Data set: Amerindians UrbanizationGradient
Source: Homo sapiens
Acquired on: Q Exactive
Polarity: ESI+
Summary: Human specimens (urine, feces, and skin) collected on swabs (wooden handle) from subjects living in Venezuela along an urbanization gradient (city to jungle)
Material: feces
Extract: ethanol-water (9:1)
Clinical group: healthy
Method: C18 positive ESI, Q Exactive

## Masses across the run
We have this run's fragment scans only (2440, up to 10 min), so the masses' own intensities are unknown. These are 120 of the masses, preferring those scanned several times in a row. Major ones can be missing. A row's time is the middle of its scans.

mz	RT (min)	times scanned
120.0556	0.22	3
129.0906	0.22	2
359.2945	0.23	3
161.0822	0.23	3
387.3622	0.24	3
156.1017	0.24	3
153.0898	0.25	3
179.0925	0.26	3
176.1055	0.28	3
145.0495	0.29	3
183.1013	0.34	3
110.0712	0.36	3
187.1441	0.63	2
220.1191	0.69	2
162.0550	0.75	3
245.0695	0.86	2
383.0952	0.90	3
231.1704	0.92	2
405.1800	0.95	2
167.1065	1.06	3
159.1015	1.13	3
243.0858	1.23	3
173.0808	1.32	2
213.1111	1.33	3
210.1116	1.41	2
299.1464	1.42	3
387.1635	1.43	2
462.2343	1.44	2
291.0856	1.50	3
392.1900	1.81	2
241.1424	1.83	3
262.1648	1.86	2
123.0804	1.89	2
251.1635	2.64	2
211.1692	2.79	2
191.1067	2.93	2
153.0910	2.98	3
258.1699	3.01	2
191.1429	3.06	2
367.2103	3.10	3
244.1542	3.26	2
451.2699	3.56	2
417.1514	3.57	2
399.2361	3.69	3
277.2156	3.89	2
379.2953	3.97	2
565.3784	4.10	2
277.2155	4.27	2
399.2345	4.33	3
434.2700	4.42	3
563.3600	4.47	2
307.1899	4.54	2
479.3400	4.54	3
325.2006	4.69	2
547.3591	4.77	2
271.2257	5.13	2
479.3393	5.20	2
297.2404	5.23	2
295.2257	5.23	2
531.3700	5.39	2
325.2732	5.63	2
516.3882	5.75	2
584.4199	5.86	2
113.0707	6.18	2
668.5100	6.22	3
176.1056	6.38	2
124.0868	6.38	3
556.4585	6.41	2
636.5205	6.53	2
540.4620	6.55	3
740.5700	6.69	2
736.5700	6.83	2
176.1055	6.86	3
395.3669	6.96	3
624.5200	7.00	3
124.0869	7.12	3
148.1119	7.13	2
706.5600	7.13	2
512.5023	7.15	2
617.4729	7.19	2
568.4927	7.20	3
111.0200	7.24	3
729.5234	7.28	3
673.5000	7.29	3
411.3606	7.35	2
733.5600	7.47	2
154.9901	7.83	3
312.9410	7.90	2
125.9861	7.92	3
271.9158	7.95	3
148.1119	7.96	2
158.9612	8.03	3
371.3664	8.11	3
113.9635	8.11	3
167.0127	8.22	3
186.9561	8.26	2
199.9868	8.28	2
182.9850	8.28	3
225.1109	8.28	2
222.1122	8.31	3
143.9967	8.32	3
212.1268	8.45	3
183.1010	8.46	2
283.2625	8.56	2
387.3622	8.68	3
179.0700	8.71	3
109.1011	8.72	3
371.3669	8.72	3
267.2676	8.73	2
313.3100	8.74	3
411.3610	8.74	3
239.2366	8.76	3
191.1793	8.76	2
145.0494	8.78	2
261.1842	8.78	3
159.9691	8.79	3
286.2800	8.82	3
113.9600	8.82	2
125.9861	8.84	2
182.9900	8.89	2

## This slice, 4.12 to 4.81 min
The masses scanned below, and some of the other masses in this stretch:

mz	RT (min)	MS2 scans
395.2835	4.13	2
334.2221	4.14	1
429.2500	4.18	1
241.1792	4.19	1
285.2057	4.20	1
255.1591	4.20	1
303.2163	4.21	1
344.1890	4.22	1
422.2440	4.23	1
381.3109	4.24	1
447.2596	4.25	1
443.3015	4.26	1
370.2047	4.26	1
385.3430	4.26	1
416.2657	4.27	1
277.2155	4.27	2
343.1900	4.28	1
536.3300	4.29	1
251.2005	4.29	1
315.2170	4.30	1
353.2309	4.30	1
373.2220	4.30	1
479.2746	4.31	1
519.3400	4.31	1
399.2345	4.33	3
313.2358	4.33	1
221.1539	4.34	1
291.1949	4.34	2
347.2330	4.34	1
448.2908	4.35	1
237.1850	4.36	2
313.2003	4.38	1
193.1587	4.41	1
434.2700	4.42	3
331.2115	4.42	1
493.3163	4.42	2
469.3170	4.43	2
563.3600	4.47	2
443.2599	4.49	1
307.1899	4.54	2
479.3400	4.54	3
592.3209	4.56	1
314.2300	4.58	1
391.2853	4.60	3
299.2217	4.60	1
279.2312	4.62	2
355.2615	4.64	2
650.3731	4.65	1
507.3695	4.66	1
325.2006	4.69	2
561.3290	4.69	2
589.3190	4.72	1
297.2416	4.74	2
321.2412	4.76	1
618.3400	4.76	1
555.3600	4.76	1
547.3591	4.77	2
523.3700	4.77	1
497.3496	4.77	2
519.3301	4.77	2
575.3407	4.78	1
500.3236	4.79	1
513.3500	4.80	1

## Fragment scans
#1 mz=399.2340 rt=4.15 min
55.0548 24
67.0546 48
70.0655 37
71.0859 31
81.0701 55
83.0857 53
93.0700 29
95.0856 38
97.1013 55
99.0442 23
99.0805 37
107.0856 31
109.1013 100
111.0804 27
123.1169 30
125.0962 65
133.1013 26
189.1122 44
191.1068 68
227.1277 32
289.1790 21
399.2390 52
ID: By mass alone: 123.1169 C9H15+, 111.0804 C7H11O+, 109.1013 C8H13+, 107.0856 C8H11+, 99.0805 C6H11O+, 99.0442 C5H7O2+, 97.1013 C7H13+, 95.0856 C7H11+, 93.0700 C7H9+, 83.0857 C6H11+, 81.0701 C6H9+, 71.0859 C5H11+, 70.0655 C4H8N+, 67.0546 C5H7+, 55.0548 C4H7+. Commonly read as 70.0655 (proline immonium), though other structures fit.

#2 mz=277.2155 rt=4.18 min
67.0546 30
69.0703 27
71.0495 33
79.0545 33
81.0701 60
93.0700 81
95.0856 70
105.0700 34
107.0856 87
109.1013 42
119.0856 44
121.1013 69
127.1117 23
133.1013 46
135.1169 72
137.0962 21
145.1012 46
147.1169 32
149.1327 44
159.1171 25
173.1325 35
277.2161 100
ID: The ion is C18H29O2+. (p = 1.00). Class: Prenol lipids.
Peaks:
- 67.0546 C5H7+
- 69.0703 C5H9+
- 71.0495 C4H7O+
- 79.0545 C6H7+
- 81.0701 C6H9+
- 93.0700 C7H9+
- 95.0856 C7H11+
- 105.0700 C8H9+
- 107.0856 C8H11+
- 109.1013 C8H13+
- 119.0856 C9H11+
- 127.1117 C8H15O+
- 137.0962 C9H13O+
- 145.1012 C11H13+
- 147.1169 C11H15+
- 149.1327 C11H17+
- 159.1171 C12H15+
- 173.1325 C13H17+
- 277.2161 C18H29O2+ precursor

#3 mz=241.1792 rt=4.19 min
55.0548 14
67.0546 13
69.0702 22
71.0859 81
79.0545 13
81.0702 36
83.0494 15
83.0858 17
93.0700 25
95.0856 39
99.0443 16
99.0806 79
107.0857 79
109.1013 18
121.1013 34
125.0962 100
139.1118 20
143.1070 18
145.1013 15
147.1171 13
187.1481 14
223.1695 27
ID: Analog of FA 18:3;O; mass difference -54.0470, -C4H6. (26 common, 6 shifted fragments) Likely C14H24O3, observed as [M+H]+. The link is tentative.
Peaks:
- 55.0548 C4H7+
- 67.0546 C5H7+
- 69.0702 C5H9+
- 71.0859 C5H11+
- 79.0545 C6H7+
- 81.0702 C6H9+
- 83.0494 C5H7O+
- 83.0858 C6H11+
- 93.0700 C7H9+
- 95.0856 C7H11+
- 99.0806 C6H11O+
- 107.0857 C8H11+
- 109.1013 C8H13+
- 145.1013 C11H13+
- 147.1171 C11H15+
- 223.1695 C14H23O2+ loss of H2O

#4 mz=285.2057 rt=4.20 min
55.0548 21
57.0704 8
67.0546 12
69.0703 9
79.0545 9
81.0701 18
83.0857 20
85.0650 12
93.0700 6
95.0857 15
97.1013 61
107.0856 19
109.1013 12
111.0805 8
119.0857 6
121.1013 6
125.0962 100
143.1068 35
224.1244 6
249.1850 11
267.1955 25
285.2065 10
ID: The ion is C16H29O4+. (p = 0.99).
Peaks:
- 55.0548 C4H7+
- 57.0704 C4H9+
- 67.0546 C5H7+
- 69.0703 C5H9+
- 79.0545 C6H7+
- 81.0701 C6H9+
- 83.0857 C6H11+
- 85.0650 C5H9O+
- 93.0700 C7H9+
- 95.0857 C7H11+
- 97.1013 C7H13+
- 107.0856 C8H11+
- 109.1013 C8H13+
- 111.0805 C7H11O+
- 119.0857 C9H11+
- 143.1068 C8H15O2+
- 249.1850 C16H25O2+ loss of 2 H2O
- 267.1955 C16H27O3+ loss of H2O
- 285.2065 C16H29O4+ precursor

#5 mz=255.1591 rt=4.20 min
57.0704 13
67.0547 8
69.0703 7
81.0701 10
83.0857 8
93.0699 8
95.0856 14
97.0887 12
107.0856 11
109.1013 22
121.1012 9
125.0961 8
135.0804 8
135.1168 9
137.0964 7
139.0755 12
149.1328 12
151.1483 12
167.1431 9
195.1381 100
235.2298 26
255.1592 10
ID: The ion is C14H23O4+. (p = 0.99).
Peaks:
- 57.0704 C4H9+
- 67.0547 C5H7+
- 69.0703 C5H9+
- 81.0701 C6H9+
- 83.0857 C6H11+
- 93.0699 C7H9+
- 95.0856 C7H11+
- 107.0856 C8H11+
- 109.1013 C8H13+
- 135.0804 C9H11O+
- 137.0964 C9H13O+
- 139.0755 C8H11O2+
- 149.1328 C11H17+
- 151.1483 C11H19+
- 167.1431 C11H19O+ loss of C3H4O3
- 195.1381 C12H19O2+ loss of C2H4O2
- 255.1592 C14H23O4+ precursor

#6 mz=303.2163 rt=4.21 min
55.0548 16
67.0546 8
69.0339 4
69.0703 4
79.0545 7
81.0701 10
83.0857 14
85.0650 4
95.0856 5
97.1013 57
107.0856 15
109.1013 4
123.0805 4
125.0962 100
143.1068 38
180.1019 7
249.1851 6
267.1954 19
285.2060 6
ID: Ion C16H31O5+, likely [M+H]+ of C16H30O5; structure open. (p = 0.97).
Peaks:
- 55.0548 C4H7+
- 67.0546 C5H7+
- 69.0339 C4H5O+
- 69.0703 C5H9+
- 79.0545 C6H7+
- 81.0701 C6H9+
- 83.0857 C6H11+
- 85.0650 C5H9O+
- 95.0856 C7H11+
- 97.1013 C7H13+
- 107.0856 C8H11+
- 109.1013 C8H13+
- 143.1068 C8H15O2+
- 249.1851 C16H25O2+ loss of 3 H2O
- 267.1954 C16H27O3+ loss of 2 H2O
- 285.2060 C16H29O4+ loss of H2O
Candidates for C16H30O5 [M+H]+, with the chance of each:
- 8-(8-hydroxyoctanoyloxy)octanoic acid, O=C(O)CCCCCCCOC(=O)CCCCCCCO (10%)
- something else (90%)

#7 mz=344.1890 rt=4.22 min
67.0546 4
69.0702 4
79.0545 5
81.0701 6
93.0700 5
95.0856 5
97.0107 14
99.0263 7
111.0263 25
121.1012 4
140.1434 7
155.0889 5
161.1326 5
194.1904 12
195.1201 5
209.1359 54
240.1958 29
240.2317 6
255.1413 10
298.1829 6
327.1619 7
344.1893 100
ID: The ion is C17H30NO4S+. (p = 0.92). Class: Carboxylic acids and derivatives.
Peaks:
- 67.0546 C5H7+
- 69.0702 C5H9+
- 79.0545 C6H7+
- 81.0701 C6H9+
- 93.0700 C7H9+
- 95.0856 C7H11+
- 97.0107 C5H5S+
- 99.0263 C5H7S+
- 111.0263 C6H7S+
- 140.1434 C9H18N+
- 155.0889 C9H15S+
- 161.1326 C12H17+
- 194.1904 C13H24N+
- 195.1201 C12H19S+
- 209.1359 C13H21S+
- 240.1958 C14H26NO2+
- 240.2317 C15H30NO+
- 255.1413 C14H23O2S+ loss of C3H7NO2
- 298.1829 C16H28NO2S+ loss of CH2O2
- 327.1619 C17H27O4S+ loss of NH3
- 344.1893 C17H30NO4S+ precursor

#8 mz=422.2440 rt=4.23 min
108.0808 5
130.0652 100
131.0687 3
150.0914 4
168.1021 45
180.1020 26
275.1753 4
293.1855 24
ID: Ion C25H32N3O3+, likely [M+H]+ of C25H31N3O3; structure open. (p = 0.90).
Peaks:
- 108.0808 C7H10N+
- 130.0652 C9H8N+
- 150.0914 C9H12NO+
- 168.1021 C9H14NO2+
- 180.1020 C10H14NO2+
- 293.1855 C16H25N2O3+

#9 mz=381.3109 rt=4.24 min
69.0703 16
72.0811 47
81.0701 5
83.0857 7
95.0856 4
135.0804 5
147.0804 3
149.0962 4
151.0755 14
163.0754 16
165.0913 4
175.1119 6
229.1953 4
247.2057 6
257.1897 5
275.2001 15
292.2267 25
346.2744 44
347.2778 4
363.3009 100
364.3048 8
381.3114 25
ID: Tentative composition C22H41N2O3+. (p = 0.56).
Peaks:
- 69.0703 C5H9+
- 72.0811 C4H10N+
- 81.0701 C6H9+
- 83.0857 C6H11+
- 95.0856 C7H11+
- 135.0804 C9H11O+
- 151.0755 C9H11O2+
- 163.0754 C10H11O2+
- 175.1119 C12H15O+
- 247.2057 C17H27O+
- 292.2267 C18H30NO2+ loss of C4H11NO
- 346.2744 C22H36NO2+ loss of H2O + NH3
- 363.3009 C22H39N2O2+ loss of H2O
- 381.3114 C22H41N2O3+ precursor

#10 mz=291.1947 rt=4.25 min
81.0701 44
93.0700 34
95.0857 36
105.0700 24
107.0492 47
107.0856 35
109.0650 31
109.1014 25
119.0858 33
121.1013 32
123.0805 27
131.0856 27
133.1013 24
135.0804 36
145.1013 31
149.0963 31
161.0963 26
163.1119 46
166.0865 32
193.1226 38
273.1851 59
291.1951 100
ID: The ion is C18H27O3+. (p = 1.00).
Peaks:
- 81.0701 C6H9+
- 93.0700 C7H9+
- 95.0857 C7H11+
- 105.0700 C8H9+
- 107.0492 C7H7O+
- 107.0856 C8H11+
- 109.0650 C7H9O+
- 109.1014 C8H13+
- 119.0858 C9H11+
- 131.0856 C10H11+
- 135.0804 C9H11O+
- 145.1013 C11H13+
- 149.0963 C10H13O+
- 161.0963 C11H13O+
- 163.1119 C11H15O+
- 193.1226 C12H17O2+ loss of C6H10O
- 273.1851 C18H25O2+ loss of H2O
- 291.1951 C18H27O3+ precursor

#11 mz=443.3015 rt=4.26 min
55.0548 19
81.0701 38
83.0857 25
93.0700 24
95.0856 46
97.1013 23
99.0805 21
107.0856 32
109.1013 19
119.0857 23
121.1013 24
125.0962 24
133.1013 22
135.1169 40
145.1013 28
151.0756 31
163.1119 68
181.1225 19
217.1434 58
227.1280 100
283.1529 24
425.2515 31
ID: Tentative composition C24H43O7+. This ion alone may not settle the call. (p = 0.72).
Peaks:
- 55.0548 C4H7+
- 81.0701 C6H9+
- 83.0857 C6H11+
- 93.0700 C7H9+
- 95.0856 C7H11+
- 97.1013 C7H13+
- 99.0805 C6H11O+
- 107.0856 C8H11+
- 109.1013 C8H13+
- 119.0857 C9H11+
- 145.1013 C11H13+
- 151.0756 C9H11O2+
- 163.1119 C11H15O+
- 181.1225 C11H17O2+
- 217.1434 C11H21O4+
- 227.1280 C12H19O4+
- 283.1529 C15H23O5+

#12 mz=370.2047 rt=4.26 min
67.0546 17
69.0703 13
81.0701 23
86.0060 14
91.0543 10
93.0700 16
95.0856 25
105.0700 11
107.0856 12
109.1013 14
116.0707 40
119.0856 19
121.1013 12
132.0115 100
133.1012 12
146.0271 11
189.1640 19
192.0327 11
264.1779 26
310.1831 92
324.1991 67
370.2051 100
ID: Ion C19H32NO4S+, likely [M+H]+ of C19H31NO4S; structure open. (p = 0.88). Class: Carboxylic acids and derivatives.
Peaks:
- 67.0546 C5H7+
- 69.0703 C5H9+
- 81.0701 C6H9+
- 86.0060 C3H4NS+
- 91.0543 C7H7+
- 93.0700 C7H9+
- 95.0856 C7H11+
- 105.0700 C8H9+
- 107.0856 C8H11+
- 109.1013 C8H13+
- 116.0707 C5H10NO2+
- 119.0856 C9H11+
- 132.0115 C4H6NO2S+
- 146.0271 C5H8NO2S+
- 189.1640 C14H21+
- 192.0327 C6H10NO4S+
- 264.1779 C16H26NS+
- 310.1831 C17H28NO2S+ loss of C2H4O2
- 324.1991 C18H30NO2S+ loss of CH2O2
- 370.2051 C19H32NO4S+ precursor

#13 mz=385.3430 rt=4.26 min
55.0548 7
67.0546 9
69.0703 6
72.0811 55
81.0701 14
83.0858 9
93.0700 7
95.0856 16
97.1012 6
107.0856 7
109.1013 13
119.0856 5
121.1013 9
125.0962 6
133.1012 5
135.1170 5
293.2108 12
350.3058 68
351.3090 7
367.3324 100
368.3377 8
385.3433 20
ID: Ion C22H45N2O3+, likely [M+H]+ of C22H44N2O3; structure open. (p = 0.96).
Peaks:
- 55.0548 C4H7+
- 67.0546 C5H7+
- 69.0703 C5H9+
- 72.0811 C4H10N+
- 81.0701 C6H9+
- 83.0858 C6H11+
- 93.0700 C7H9+
- 95.0856 C7H11+
- 97.1012 C7H13+
- 107.0856 C8H11+
- 109.1013 C8H13+
- 119.0856 C9H11+
- 350.3058 C22H40NO2+ loss of H2O + NH3
- 367.3324 C22H43N2O2+ loss of H2O
- 385.3433 C22H45N2O3+ precursor

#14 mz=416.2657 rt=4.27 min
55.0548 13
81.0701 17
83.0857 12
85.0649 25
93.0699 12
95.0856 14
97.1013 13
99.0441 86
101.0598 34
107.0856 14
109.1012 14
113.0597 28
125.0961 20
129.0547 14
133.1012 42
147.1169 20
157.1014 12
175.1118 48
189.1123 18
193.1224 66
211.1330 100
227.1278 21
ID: Ion C21H38NO7+, likely [M+NH4]+ of C21H34O7; structure open. (p = 0.97).
Peaks:
- 55.0548 C4H7+
- 81.0701 C6H9+
- 83.0857 C6H11+
- 85.0649 C5H9O+
- 93.0699 C7H9+
- 95.0856 C7H11+
- 97.1013 C7H13+
- 99.0441 C5H7O2+
- 101.0598 C5H9O2+
- 107.0856 C8H11+
- 109.1012 C8H13+
- 113.0597 C6H9O2+
- 129.0547 C6H9O3+
- 147.1169 C11H15+
- 157.1014 C12H13+
- 175.1118 C12H15O+
- 189.1123 C9H17O4+
- 193.1224 C12H17O2+
- 211.1330 C12H19O3+
- 227.1278 C12H19O4+

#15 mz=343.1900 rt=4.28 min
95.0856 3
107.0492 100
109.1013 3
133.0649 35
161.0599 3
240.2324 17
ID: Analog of 1,7-bis(4-hydroxyphenyl)heptan-3-one (O=C(CCCCc1ccc(O)cc1)CCc1ccc(O)cc1); mass difference +44.0262, +C2H4O. 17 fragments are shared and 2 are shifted. Likely C21H26O4, observed as [M+H]+. The formula is firmer than the structure.
Peaks:
- 95.0856 C7H11+
- 107.0492 C7H7O+
- 109.1013 C8H13+
- 133.0649 C9H9O+

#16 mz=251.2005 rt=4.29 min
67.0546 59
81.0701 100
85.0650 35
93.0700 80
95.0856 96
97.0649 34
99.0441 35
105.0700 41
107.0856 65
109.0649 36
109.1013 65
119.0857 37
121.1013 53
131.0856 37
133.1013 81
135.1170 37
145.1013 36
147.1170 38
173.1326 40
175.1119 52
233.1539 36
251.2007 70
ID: The ion is C16H27O2+. (p = 1.00).
Peaks:
- 67.0546 C5H7+
- 81.0701 C6H9+
- 85.0650 C5H9O+
- 93.0700 C7H9+
- 95.0856 C7H11+
- 97.0649 C6H9O+
- 99.0441 C5H7O2+
- 105.0700 C8H9+
- 107.0856 C8H11+
- 109.0649 C7H9O+
- 109.1013 C8H13+
- 119.0857 C9H11+
- 131.0856 C10H11+
- 147.1170 C11H15+
- 173.1326 C13H17+
- 251.2007 C16H27O2+ precursor

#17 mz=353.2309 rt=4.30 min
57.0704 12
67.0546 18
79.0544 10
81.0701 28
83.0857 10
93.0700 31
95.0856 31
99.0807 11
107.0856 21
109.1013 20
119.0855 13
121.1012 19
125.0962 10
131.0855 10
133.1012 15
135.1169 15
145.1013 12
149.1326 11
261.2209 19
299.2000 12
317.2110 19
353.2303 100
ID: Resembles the [M+H]+ spectrum of FA 20:3;O2 (m/z 339.2530); the precursor differs by +O -H2. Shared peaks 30, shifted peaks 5. Formula C20H32O5, [M+H]+. Likely change: CH2 oxidized to a carbonyl. Treat the relationship as a lead only.
Peaks:
- 57.0704 C4H9+
- 67.0546 C5H7+
- 79.0544 C6H7+
- 81.0701 C6H9+
- 83.0857 C6H11+
- 93.0700 C7H9+
- 95.0856 C7H11+
- 99.0807 C6H11O+
- 107.0856 C8H11+
- 109.1013 C8H13+
- 119.0855 C9H11+
- 131.0855 C10H11+
- 145.1013 C11H13+
- 149.1326 C11H17+
- 317.2110 C20H29O3+ loss of 2 H2O
- 353.2303 C20H33O5+ precursor

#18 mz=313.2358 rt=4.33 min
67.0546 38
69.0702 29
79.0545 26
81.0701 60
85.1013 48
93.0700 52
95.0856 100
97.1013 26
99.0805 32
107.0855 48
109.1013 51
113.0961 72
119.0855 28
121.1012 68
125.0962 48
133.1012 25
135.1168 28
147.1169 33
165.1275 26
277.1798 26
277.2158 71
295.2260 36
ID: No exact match. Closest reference: 8-hydroxy-8-(3-octyloxiran-2-yl)octanoic acid, CCCCCCCCC1OC1C(O)CCCCCCC(=O)O ([M+H-H2O]+ 297.2424), shifted by +15.9949 (+O). 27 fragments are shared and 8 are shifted. Ion formula C18H33O4+. Likely change: an extra oxygen (hydroxylated or oxidized form). The scaffold is a hypothesis.
Peaks:
- 67.0546 C5H7+
- 69.0702 C5H9+
- 79.0545 C6H7+
- 81.0701 C6H9+
- 85.1013 C6H13+
- 93.0700 C7H9+
- 95.0856 C7H11+
- 97.1013 C7H13+
- 99.0805 C6H11O+
- 107.0855 C8H11+
- 109.1013 C8H13+
- 113.0961 C7H13O+
- 119.0855 C9H11+
- 147.1169 C11H15+
- 165.1275 C11H17O+
- 277.2158 C18H29O2+ loss of 2 H2O
- 295.2260 C18H31O3+ loss of H2O

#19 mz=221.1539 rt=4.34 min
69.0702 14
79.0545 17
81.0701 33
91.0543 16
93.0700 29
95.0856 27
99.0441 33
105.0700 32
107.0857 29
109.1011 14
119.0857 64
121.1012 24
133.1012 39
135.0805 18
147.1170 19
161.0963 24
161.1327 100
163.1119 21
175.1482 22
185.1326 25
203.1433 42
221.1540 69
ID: The ion is C14H21O2+. (p = 0.99).
Peaks:
- 69.0702 C5H9+
- 79.0545 C6H7+
- 81.0701 C6H9+
- 91.0543 C7H7+
- 93.0700 C7H9+
- 95.0856 C7H11+
- 99.0441 C5H7O2+
- 105.0700 C8H9+
- 107.0857 C8H11+
- 109.1011 C8H13+
- 119.0857 C9H11+
- 135.0805 C9H11O+ loss of C5H10O
- 147.1170 C11H15+ loss of C3H6O2
- 161.0963 C11H13O+ loss of C3H8O
- 161.1327 C12H17+ loss of C2H4O2
- 163.1119 C11H15O+ loss of C3H6O
- 175.1482 C13H19+ loss of CH2O2
- 185.1326 C14H17+ loss of 2 H2O
- 203.1433 C14H19O+ loss of H2O
- 221.1540 C14H21O2+ precursor

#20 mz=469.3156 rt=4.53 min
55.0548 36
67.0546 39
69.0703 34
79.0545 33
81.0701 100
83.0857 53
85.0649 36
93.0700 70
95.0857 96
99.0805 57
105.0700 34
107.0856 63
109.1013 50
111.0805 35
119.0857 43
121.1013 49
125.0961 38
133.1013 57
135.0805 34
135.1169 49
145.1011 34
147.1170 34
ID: The ion is C26H45O7+. This ion alone may not settle the call. (p = 0.91).
Peaks:
- 55.0548 C4H7+
- 67.0546 C5H7+
- 69.0703 C5H9+
- 79.0545 C6H7+
- 81.0701 C6H9+
- 83.0857 C6H11+
- 85.0649 C5H9O+
- 93.0700 C7H9+
- 95.0857 C7H11+
- 99.0805 C6H11O+
- 105.0700 C8H9+
- 107.0856 C8H11+
- 109.1013 C8H13+
- 111.0805 C7H11O+
- 119.0857 C9H11+
- 135.0805 C9H11O+
- 145.1011 C11H13+
- 147.1170 C11H15+

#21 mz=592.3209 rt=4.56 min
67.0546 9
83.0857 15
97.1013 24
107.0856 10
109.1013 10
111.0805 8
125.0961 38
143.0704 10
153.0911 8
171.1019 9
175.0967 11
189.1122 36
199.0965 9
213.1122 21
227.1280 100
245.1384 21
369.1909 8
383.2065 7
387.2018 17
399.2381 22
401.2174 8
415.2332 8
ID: By mass alone: 171.1019 C9H15O3+, 143.0704 C7H11O3+, 111.0805 C7H11O+, 109.1013 C8H13+, 107.0856 C8H11+, 97.1013 C7H13+, 83.0857 C6H11+, 67.0546 C5H7+.

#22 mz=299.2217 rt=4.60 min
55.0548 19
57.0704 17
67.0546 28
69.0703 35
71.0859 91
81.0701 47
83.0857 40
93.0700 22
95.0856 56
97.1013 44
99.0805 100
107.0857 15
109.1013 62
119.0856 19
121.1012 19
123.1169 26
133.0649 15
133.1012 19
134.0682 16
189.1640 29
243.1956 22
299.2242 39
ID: Level 3: related to FA 18:2;O, with +O -CH2 (+1.9793 Da). (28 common, 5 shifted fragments) That gives C17H30O4 ([M+H]+). The scaffold is a hypothesis.
Peaks:
- 55.0548 C4H7+
- 57.0704 C4H9+
- 67.0546 C5H7+
- 69.0703 C5H9+
- 71.0859 C5H11+
- 81.0701 C6H9+
- 83.0857 C6H11+
- 93.0700 C7H9+
- 95.0856 C7H11+
- 97.1013 C7H13+
- 99.0805 C6H11O+
- 107.0857 C8H11+
- 109.1013 C8H13+
- 119.0856 C9H11+
- 123.1169 C9H15+
- 133.0649 C9H9O+
- 299.2242 C17H31O4+ precursor

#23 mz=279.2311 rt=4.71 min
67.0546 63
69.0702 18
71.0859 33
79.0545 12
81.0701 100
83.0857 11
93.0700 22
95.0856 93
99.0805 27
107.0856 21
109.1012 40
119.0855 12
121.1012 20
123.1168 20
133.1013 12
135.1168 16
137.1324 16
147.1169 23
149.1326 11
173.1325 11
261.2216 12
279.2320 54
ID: The ion is C18H31O2+. (p = 1.00). Class: Fatty Acyls.
Peaks:
- 67.0546 C5H7+
- 69.0702 C5H9+
- 71.0859 C5H11+
- 79.0545 C6H7+
- 81.0701 C6H9+
- 83.0857 C6H11+
- 93.0700 C7H9+
- 95.0856 C7H11+
- 99.0805 C6H11O+
- 107.0856 C8H11+
- 109.1012 C8H13+
- 119.0855 C9H11+
- 123.1168 C9H15+
- 137.1324 C10H17+
- 147.1169 C11H15+
- 149.1326 C11H17+
- 261.2216 C18H29O+ loss of H2O
- 279.2320 C18H31O2+ precursor

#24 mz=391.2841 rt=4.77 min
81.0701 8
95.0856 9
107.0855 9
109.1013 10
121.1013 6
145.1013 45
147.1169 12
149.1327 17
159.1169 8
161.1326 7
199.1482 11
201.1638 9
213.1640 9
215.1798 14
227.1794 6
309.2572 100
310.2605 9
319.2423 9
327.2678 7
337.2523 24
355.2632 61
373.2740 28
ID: [M+H]+ of 12-Ketolithocholic acid (C24H38O4); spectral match. C12CC(=O)C3(C)C(C(C)CCC(=O)O)CCC3C1CCC1CC(O)CCC12C. Belongs to Lipids and lipid-like molecules > Steroids and steroid derivatives.
Peaks:
- 81.0701 C6H9+
- 95.0856 C7H11+
- 107.0855 C8H11+
- 109.1013 C8H13+
- 145.1013 C11H13+
- 147.1169 C11H15+
- 149.1327 C11H17+
- 159.1169 C12H15+
- 161.1326 C12H17+
- 199.1482 C15H19+
- 201.1638 C15H21+
- 213.1640 C16H21+
- 215.1798 C16H23+
- 227.1794 C17H23+
- 309.2572 C23H33+
- 319.2423 C24H31+
- 327.2678 C23H35O+ loss of CH2O2 + H2O
- 337.2523 C24H33O+ loss of 3 H2O
- 355.2632 C24H35O2+ loss of 2 H2O
- 373.2740 C24H37O3+ loss of H2O

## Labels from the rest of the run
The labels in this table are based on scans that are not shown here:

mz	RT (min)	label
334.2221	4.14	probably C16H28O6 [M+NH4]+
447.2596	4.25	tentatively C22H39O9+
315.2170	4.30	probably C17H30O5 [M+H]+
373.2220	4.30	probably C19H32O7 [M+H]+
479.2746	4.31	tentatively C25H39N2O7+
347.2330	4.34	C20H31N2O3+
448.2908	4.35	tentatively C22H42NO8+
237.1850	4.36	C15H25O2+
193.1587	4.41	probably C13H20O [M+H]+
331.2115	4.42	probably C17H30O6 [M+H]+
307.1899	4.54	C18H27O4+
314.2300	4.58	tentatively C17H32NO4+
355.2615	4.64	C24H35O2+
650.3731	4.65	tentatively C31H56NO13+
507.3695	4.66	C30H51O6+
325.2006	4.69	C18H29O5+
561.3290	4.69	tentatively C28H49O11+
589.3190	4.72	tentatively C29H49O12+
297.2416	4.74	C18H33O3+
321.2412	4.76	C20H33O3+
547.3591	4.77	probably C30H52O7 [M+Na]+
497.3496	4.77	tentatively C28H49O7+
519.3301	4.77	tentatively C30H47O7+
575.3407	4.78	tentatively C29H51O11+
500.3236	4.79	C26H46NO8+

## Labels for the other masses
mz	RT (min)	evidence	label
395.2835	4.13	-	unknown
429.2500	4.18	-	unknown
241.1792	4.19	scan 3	probably C14H24O3 [M+H]+
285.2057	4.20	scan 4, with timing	probably [M+H-H2O]+ of the molecule that gives 303.2163 (C16H30O5)
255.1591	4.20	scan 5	C14H23O4+
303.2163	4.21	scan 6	probably C16H30O5 [M+H]+
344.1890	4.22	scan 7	C17H30NO4S+
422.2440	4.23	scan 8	probably C25H31N3O3 [M+H]+
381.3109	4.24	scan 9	tentatively C22H41N2O3+
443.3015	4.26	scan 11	tentatively C24H43O7+
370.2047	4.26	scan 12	probably C19H31NO4S [M+H]+
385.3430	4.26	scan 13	probably C22H44N2O3 [M+H]+
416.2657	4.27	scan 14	probably C21H34O7 [M+NH4]+
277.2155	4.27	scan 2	C18H29O2+
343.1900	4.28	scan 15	probably C21H26O4 [M+H]+
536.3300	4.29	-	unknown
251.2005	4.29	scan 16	C16H27O2+
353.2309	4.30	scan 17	probably C20H32O5 [M+H]+
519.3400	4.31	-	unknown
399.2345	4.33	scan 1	unknown
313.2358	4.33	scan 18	C18H33O4+
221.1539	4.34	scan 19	C14H21O2+
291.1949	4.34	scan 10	C18H27O3+
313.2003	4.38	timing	probably [M+H-H2O]+ of the molecule that gives 331.2115 (C17H30O6)
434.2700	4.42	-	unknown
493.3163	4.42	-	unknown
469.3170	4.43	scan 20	probably C26H45O7+
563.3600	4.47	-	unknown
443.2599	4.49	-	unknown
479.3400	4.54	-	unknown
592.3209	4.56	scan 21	unknown
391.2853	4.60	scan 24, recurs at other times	putatively 12-Ketolithocholic acid, C24H38O4 [M+H]+ (perhaps background, or a peak's tail)
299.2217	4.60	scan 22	probably C17H30O4 [M+H]+
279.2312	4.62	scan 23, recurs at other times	C18H31O2+ (perhaps background, or a peak's tail)
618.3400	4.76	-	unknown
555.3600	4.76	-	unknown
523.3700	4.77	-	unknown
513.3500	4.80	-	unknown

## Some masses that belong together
- At 4.21 min, 2 masses probably come from one molecule, C16H30O5: 303.2163 [M+H]+ and 285.2057 [M+H-H2O]+.
- At 4.42 min, 2 masses probably come from one molecule, C17H30O6: 331.2115 [M+H]+ and 313.2003 [M+H-H2O]+.